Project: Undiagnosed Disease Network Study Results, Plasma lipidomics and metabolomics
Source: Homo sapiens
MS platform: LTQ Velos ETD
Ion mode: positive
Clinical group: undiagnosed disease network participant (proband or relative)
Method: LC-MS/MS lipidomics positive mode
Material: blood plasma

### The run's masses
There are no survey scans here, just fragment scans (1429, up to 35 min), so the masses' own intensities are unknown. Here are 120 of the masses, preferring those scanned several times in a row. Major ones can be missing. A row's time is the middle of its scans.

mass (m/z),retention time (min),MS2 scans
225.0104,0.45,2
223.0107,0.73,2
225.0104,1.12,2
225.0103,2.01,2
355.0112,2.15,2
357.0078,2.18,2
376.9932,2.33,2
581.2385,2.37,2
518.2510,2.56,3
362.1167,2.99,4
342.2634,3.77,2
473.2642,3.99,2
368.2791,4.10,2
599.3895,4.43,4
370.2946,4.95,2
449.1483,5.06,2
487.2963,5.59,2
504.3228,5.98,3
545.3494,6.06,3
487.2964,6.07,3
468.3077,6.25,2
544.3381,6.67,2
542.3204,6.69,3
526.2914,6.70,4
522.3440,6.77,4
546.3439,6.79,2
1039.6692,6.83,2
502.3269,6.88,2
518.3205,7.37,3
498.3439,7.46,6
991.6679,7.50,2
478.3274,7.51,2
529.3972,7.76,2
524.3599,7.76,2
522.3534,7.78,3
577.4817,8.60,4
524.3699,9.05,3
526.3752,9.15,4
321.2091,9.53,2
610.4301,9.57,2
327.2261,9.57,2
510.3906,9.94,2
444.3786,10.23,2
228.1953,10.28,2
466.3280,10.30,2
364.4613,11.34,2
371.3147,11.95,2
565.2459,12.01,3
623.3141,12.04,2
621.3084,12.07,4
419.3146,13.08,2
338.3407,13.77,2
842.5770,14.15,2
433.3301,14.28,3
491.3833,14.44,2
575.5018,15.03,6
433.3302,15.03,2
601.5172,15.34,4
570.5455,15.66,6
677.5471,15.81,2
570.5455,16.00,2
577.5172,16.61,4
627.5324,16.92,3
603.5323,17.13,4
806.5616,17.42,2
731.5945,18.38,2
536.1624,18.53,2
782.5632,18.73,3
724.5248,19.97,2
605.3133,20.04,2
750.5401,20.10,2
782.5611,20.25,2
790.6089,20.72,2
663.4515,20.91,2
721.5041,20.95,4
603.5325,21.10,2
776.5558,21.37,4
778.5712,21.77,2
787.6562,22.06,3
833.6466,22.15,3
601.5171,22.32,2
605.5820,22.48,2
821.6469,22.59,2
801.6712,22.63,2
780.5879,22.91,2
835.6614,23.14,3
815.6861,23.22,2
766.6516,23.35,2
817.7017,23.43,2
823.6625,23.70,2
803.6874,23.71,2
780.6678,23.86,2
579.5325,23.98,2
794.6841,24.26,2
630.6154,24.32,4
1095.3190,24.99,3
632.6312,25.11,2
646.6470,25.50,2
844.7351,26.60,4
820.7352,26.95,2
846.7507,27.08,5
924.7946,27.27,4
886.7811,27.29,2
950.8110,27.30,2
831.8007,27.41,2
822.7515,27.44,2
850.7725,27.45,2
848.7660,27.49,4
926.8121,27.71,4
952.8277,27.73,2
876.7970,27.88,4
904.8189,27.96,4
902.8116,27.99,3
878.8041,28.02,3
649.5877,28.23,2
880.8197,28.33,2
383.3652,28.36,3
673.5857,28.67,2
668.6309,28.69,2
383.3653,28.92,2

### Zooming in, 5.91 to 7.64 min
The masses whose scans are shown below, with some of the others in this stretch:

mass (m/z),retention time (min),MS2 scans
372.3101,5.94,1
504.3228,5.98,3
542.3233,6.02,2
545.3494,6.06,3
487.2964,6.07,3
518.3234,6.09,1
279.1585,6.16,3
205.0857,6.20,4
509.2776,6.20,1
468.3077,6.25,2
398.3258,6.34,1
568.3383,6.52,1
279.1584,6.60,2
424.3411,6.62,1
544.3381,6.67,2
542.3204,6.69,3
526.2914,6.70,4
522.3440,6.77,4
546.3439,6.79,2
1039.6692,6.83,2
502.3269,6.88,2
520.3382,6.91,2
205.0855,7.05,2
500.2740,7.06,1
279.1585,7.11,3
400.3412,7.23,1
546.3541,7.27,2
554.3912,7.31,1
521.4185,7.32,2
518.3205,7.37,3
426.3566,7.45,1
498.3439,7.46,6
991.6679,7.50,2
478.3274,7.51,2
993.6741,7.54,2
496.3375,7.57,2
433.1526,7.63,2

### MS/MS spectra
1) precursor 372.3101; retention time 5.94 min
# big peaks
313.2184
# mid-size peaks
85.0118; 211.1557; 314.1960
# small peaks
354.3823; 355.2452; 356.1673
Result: Ion formula C21H42NO4+; adduct and structure open. A better scan would help confirm this. Much of the strong signal is not assigned to this ion.

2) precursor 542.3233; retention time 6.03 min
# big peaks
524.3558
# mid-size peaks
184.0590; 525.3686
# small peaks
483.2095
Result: Tentative composition C28H49NO7P+. A better scan would help confirm this. Much of the strong signal is not assigned to this ion.

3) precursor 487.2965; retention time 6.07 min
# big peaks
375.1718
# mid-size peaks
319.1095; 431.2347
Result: Neutral losses: C4H8 to 431.2347. Tentatively CC(C)(C)c1cc2c(c(C(C)(C)C)c1)OP(=O)(O)Oc1c(cc(C(C)(C)C)cc1C(C)(C)C)C2 (C29H43O4P, [M+H]+). Estimated probability 0.54. Likely class: Organic phosphoric acids and derivatives.
Candidates for C29H43O4P [M+H]+, with the chance of each: 0.54 CC(C)(C)c1cc2c(c(C(C)(C)C)c1)OP(=O)(O)Oc1c(cc(C(C)(C)C)cc1C(C)(C)C)C2; 0.04 CC(C)(C)c1ccc2c(C(C)(C)C)c1Cc1c(C(C)(C)C)ccc(c1C(C)(C)C)OP(=O)(O)O2; 0.04 COP1(=O)Oc2c(cc(C(C)(C)C)cc2C(C)(C)C)-c2cc(C(C)(C)C)cc(C(C)(C)C)c2O1; 0.04 CC(C)(C)c1cc2c(c(C(C)(C)C)c1)Cc1c(cc(C(C)(C)C)cc1C(C)(C)C)OP(=O)(O)O2; 0.34 other

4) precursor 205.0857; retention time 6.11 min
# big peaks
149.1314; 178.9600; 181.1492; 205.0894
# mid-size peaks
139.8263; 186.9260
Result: Tentative composition C12H13O3+. A better scan would help confirm this.

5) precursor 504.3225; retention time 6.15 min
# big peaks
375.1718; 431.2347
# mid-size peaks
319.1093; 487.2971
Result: Neutral losses: NH3 to 487.2971. Tentative composition C29H47NO4P+. Estimated probability 0.59.
Candidates for C29H43O4P [M+NH4]+, with the chance of each: 0.47 CC(C)(C)c1cc2c(c(C(C)(C)C)c1)OP(=O)(O)Oc1c(cc(C(C)(C)C)cc1C(C)(C)C)C2; 0.53 other

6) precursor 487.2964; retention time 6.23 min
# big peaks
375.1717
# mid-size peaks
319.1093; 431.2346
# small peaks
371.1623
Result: Neutral losses: C4H8 to 431.2346. Tentatively CC(C)(C)c1cc2c(c(C(C)(C)C)c1)OP(=O)(O)Oc1c(cc(C(C)(C)C)cc1C(C)(C)C)C2 (C29H43O4P, [M+H]+). Estimated probability 0.52. Likely class: Organic phosphoric acids and derivatives.
Candidates for C29H43O4P [M+H]+, with the chance of each: 0.52 CC(C)(C)c1cc2c(c(C(C)(C)C)c1)OP(=O)(O)Oc1c(cc(C(C)(C)C)cc1C(C)(C)C)C2; 0.48 other

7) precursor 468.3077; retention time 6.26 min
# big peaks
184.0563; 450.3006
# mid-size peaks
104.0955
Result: Neutral losses: H2O to 450.3006. Tentative composition C22H47NO7P+.

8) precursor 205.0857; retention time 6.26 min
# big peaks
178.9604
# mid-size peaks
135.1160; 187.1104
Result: Tentative composition C12H13O3+. A better scan would help confirm this.

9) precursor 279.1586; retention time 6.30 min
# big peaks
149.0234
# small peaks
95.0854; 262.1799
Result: [M+H]+ of C16H22O4; a weak lead is Dibutyl phthalate, CCCCOC(=O)c1ccccc1C(=O)OCCCC or something close to it. Estimated probability 0.52. Likely class: Benzene and substituted derivatives.

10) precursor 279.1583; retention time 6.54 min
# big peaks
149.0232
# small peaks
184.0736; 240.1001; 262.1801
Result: [M+H]+ of C16H22O4; a weak lead is Dibutyl phthalate, CCCCOC(=O)c1ccccc1C(=O)OCCCC or something close to it. Estimated probability 0.52. Likely class: Benzene and substituted derivatives.

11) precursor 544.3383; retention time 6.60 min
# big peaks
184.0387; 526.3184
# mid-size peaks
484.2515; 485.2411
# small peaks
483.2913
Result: Tentative composition C28H51NO7P+. A better scan would help confirm this. Much of the strong signal is not assigned to this ion.

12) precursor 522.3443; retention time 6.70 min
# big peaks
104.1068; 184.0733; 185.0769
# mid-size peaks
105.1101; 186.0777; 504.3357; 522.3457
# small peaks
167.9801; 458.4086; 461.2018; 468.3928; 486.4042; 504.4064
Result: Likely the lipid LPC 18:2 (C26H50NO7P, [M+H]+). What was isolated is the M+2 isotope of that ion. Estimated probability 0.76.

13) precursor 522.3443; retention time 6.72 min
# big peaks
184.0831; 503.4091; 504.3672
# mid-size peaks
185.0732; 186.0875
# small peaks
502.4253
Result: Ion formula C26H51NO7P+; adduct and structure open. What was isolated is the M+2 isotope of that ion.

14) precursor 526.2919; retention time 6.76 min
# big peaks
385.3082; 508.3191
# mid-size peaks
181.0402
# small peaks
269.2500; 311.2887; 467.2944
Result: Ion formula C27H45NO7P+; adduct and structure open. A better scan would help confirm this. Much of the strong signal is not assigned to this ion.

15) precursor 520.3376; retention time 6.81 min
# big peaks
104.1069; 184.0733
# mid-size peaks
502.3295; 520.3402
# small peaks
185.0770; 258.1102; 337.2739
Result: [M+H]+ of LPC 18:2, C26H50NO7P (rule-based lipid annotation).

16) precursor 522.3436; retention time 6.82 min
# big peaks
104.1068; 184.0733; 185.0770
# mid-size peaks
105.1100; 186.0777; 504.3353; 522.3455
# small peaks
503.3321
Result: Neutral losses: H2O to 504.3353. Likely the lipid LPC 18:2 (C26H50NO7P, [M+H]+). What was isolated is the M+2 isotope of that ion. Estimated probability 0.75.

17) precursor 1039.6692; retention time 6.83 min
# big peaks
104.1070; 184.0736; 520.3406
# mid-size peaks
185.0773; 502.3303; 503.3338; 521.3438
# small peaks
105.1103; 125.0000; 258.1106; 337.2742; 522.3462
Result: Appears at about the same time as scan 15, and the two masses fit one molecule, C26H50NO7P, as [M+H]+ there and [2M+H]+ here. The ion is then C52H101N2O14P2+.

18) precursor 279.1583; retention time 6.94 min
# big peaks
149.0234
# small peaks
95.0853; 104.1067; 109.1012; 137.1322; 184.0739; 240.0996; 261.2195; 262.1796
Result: [M+H]+ of C16H22O4; a weak lead is Dibutyl phthalate, CCCCOC(=O)c1ccccc1C(=O)OCCCC or something close to it. Estimated probability 0.51. Likely class: Benzene and substituted derivatives.

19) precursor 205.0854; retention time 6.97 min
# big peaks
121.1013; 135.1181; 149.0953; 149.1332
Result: Tentative composition C12H13O3+. A better scan would help confirm this.

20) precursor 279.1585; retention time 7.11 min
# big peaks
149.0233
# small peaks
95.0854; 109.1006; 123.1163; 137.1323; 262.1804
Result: [M+H]+ of C16H22O4; a weak lead is Dibutyl phthalate, CCCCOC(=O)c1ccccc1C(=O)OCCCC or something close to it. Estimated probability 0.52. Likely class: Benzene and substituted derivatives.

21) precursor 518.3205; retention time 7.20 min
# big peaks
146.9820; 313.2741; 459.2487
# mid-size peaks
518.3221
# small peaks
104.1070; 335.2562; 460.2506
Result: Neutral losses: C3H9N to 459.2487. A weak lead: LPC 16:0, C24H50NO7P, [M+Na]+. Estimated probability 0.64.

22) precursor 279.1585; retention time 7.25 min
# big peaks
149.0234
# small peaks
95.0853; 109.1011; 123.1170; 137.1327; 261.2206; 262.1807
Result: [M+H]+ of C16H22O4; a weak lead is Dibutyl phthalate, CCCCOC(=O)c1ccccc1C(=O)OCCCC or something close to it. Estimated probability 0.52. Likely class: Benzene and substituted derivatives.

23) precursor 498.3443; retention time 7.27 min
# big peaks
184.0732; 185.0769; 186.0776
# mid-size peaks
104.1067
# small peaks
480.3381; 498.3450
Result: Tentative composition C24H51NO7P+. What was isolated is the M+2 isotope of that ion. Estimated probability 0.85.

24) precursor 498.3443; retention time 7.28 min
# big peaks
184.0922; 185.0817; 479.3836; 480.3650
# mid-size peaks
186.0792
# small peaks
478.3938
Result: Tentative composition C24H51NO7P+. What was isolated is the M+2 isotope of that ion.

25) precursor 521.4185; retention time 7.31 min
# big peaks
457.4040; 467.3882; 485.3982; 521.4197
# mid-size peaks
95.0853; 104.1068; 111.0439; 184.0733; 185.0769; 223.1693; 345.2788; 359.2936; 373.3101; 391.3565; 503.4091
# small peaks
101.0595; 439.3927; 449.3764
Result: Formula only (level 4): ion C32H57O5+; adduct uncertain.

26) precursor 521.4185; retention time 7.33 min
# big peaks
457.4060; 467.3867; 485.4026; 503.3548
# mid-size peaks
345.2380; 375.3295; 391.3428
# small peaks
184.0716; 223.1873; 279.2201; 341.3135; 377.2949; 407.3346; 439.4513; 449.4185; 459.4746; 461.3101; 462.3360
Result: Neutral losses: 3 H2O to 467.3867, CH2O2 + H2O to 457.4060. Tentative composition C32H57O5+.

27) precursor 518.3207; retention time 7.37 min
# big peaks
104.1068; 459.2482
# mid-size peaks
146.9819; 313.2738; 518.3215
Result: Neutral losses: C3H9N to 459.2482. Likely the lipid LPC 16:0 (C24H50NO7P, [M+Na]+). Estimated probability 0.73.

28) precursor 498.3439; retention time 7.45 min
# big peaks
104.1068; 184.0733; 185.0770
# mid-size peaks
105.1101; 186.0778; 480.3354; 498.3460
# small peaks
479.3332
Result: Ion formula C24H51NO7P+; adduct and structure open. Estimated probability 0.92. Likely class: Glycerophospholipids. What was isolated is the M+2 isotope of that ion.

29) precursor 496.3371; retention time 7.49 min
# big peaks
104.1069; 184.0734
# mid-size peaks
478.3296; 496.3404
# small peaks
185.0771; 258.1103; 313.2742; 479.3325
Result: [M+H]+ of LPC 16:0, C24H50NO7P (rule-based lipid annotation). The spectrum gives chain length, not branching or attachment site.

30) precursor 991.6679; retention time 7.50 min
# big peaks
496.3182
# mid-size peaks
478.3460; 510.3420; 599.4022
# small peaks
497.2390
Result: Elutes with scan 29, and the two masses fit one molecule, C24H50NO7P, as [M+H]+ there and [2M+H]+ here. The ion is then C48H101N2O14P2+.

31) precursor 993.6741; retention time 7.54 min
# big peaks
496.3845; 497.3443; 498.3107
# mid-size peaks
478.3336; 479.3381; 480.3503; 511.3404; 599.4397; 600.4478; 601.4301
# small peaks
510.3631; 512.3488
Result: Tentative composition C48H101N2O14P2+. What was isolated is the M+2 isotope of that ion. Estimated probability 0.83.

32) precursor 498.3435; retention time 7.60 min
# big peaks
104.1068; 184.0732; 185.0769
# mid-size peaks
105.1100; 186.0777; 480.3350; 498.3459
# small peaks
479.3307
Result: Tentative composition C24H51NO7P+. What was isolated is the M+2 isotope of that ion. Estimated probability 0.85.

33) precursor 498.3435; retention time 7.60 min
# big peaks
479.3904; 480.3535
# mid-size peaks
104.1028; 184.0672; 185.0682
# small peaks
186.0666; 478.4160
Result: Tentative composition C27H48NO7+. A better scan would help confirm this. Much of the strong signal is not assigned to this ion.

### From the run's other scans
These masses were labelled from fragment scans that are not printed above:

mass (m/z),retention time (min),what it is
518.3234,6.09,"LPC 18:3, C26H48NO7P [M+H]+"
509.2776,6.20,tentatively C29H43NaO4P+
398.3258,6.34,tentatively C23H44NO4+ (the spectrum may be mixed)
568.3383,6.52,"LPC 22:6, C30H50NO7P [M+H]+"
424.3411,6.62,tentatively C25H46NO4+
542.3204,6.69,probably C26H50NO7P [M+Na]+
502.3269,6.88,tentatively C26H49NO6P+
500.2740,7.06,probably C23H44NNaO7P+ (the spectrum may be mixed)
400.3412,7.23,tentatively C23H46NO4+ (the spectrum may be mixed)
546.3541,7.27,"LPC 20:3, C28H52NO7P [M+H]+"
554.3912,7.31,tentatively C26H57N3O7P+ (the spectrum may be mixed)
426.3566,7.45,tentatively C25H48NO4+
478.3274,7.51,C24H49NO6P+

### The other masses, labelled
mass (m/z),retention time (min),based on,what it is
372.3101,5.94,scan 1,probably C21H42NO4+ (the spectrum may be mixed)
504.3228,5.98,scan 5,tentatively C29H47NO4P+
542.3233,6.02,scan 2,tentatively C28H49NO7P+ (the spectrum may be mixed)
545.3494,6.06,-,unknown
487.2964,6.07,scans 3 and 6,"tentatively CC(C)(C)c1cc2c(c(C(C)(C)C)c1)OP(=O)(O)Oc1c(cc(C(C)(C)C)cc1C(C)(C)C)C2, C29H43O4P [M+H]+, usually a lab contaminant"
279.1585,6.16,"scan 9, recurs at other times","tentatively Dibutyl phthalate or an isomer, C16H22O4 [M+H]+, usually a lab contaminant (perhaps background, or a peak's tail)"
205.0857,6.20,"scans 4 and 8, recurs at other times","tentatively C12H13O3+ (perhaps background, or a peak's tail)"
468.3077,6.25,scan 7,tentatively C22H47NO7P+
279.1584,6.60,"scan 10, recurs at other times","tentatively Dibutyl phthalate or an isomer, C16H22O4 [M+H]+, usually a lab contaminant (perhaps background, or a peak's tail)"
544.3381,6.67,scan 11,tentatively C28H51NO7P+ (the spectrum may be mixed)
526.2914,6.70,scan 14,probably C27H45NO7P+ (the spectrum may be mixed)
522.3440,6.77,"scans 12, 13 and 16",perhaps an isotope peak of C26H51NO7P+
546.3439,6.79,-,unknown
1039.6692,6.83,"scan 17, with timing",probably [2M+H]+ of the molecule that gives 520.3382 (LPC 18:2)
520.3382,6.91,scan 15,"LPC 18:2, C26H50NO7P [M+H]+"
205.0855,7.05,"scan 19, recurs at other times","tentatively C12H13O3+ (perhaps background, or a peak's tail)"
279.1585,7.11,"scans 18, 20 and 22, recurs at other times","tentatively Dibutyl phthalate or an isomer, C16H22O4 [M+H]+, usually a lab contaminant (perhaps background, or a peak's tail)"
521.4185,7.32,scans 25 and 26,C32H57O5+
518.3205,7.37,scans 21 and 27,"likely LPC 16:0, C24H50NO7P [M+Na]+"
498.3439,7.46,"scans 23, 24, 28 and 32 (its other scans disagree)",perhaps an isotope peak of C24H51NO7P+
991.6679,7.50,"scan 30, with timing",probably [2M+H]+ of the molecule that gives 496.3375 (LPC 16:0)
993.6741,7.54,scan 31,perhaps an isotope peak of C48H101N2O14P2+
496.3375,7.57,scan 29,"LPC 16:0, C24H50NO7P [M+H]+"
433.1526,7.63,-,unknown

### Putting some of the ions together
- At 6.91 min, 2 masses probably come from one molecule, LPC 18:2 (C26H50NO7P): 520.3382 [M+H]+ and 1039.6692 [2M+H]+.
- At 7.57 min, 2 masses probably come from one molecule, LPC 16:0 (C24H50NO7P): 496.3375 [M+H]+ and 991.6679 [2M+H]+.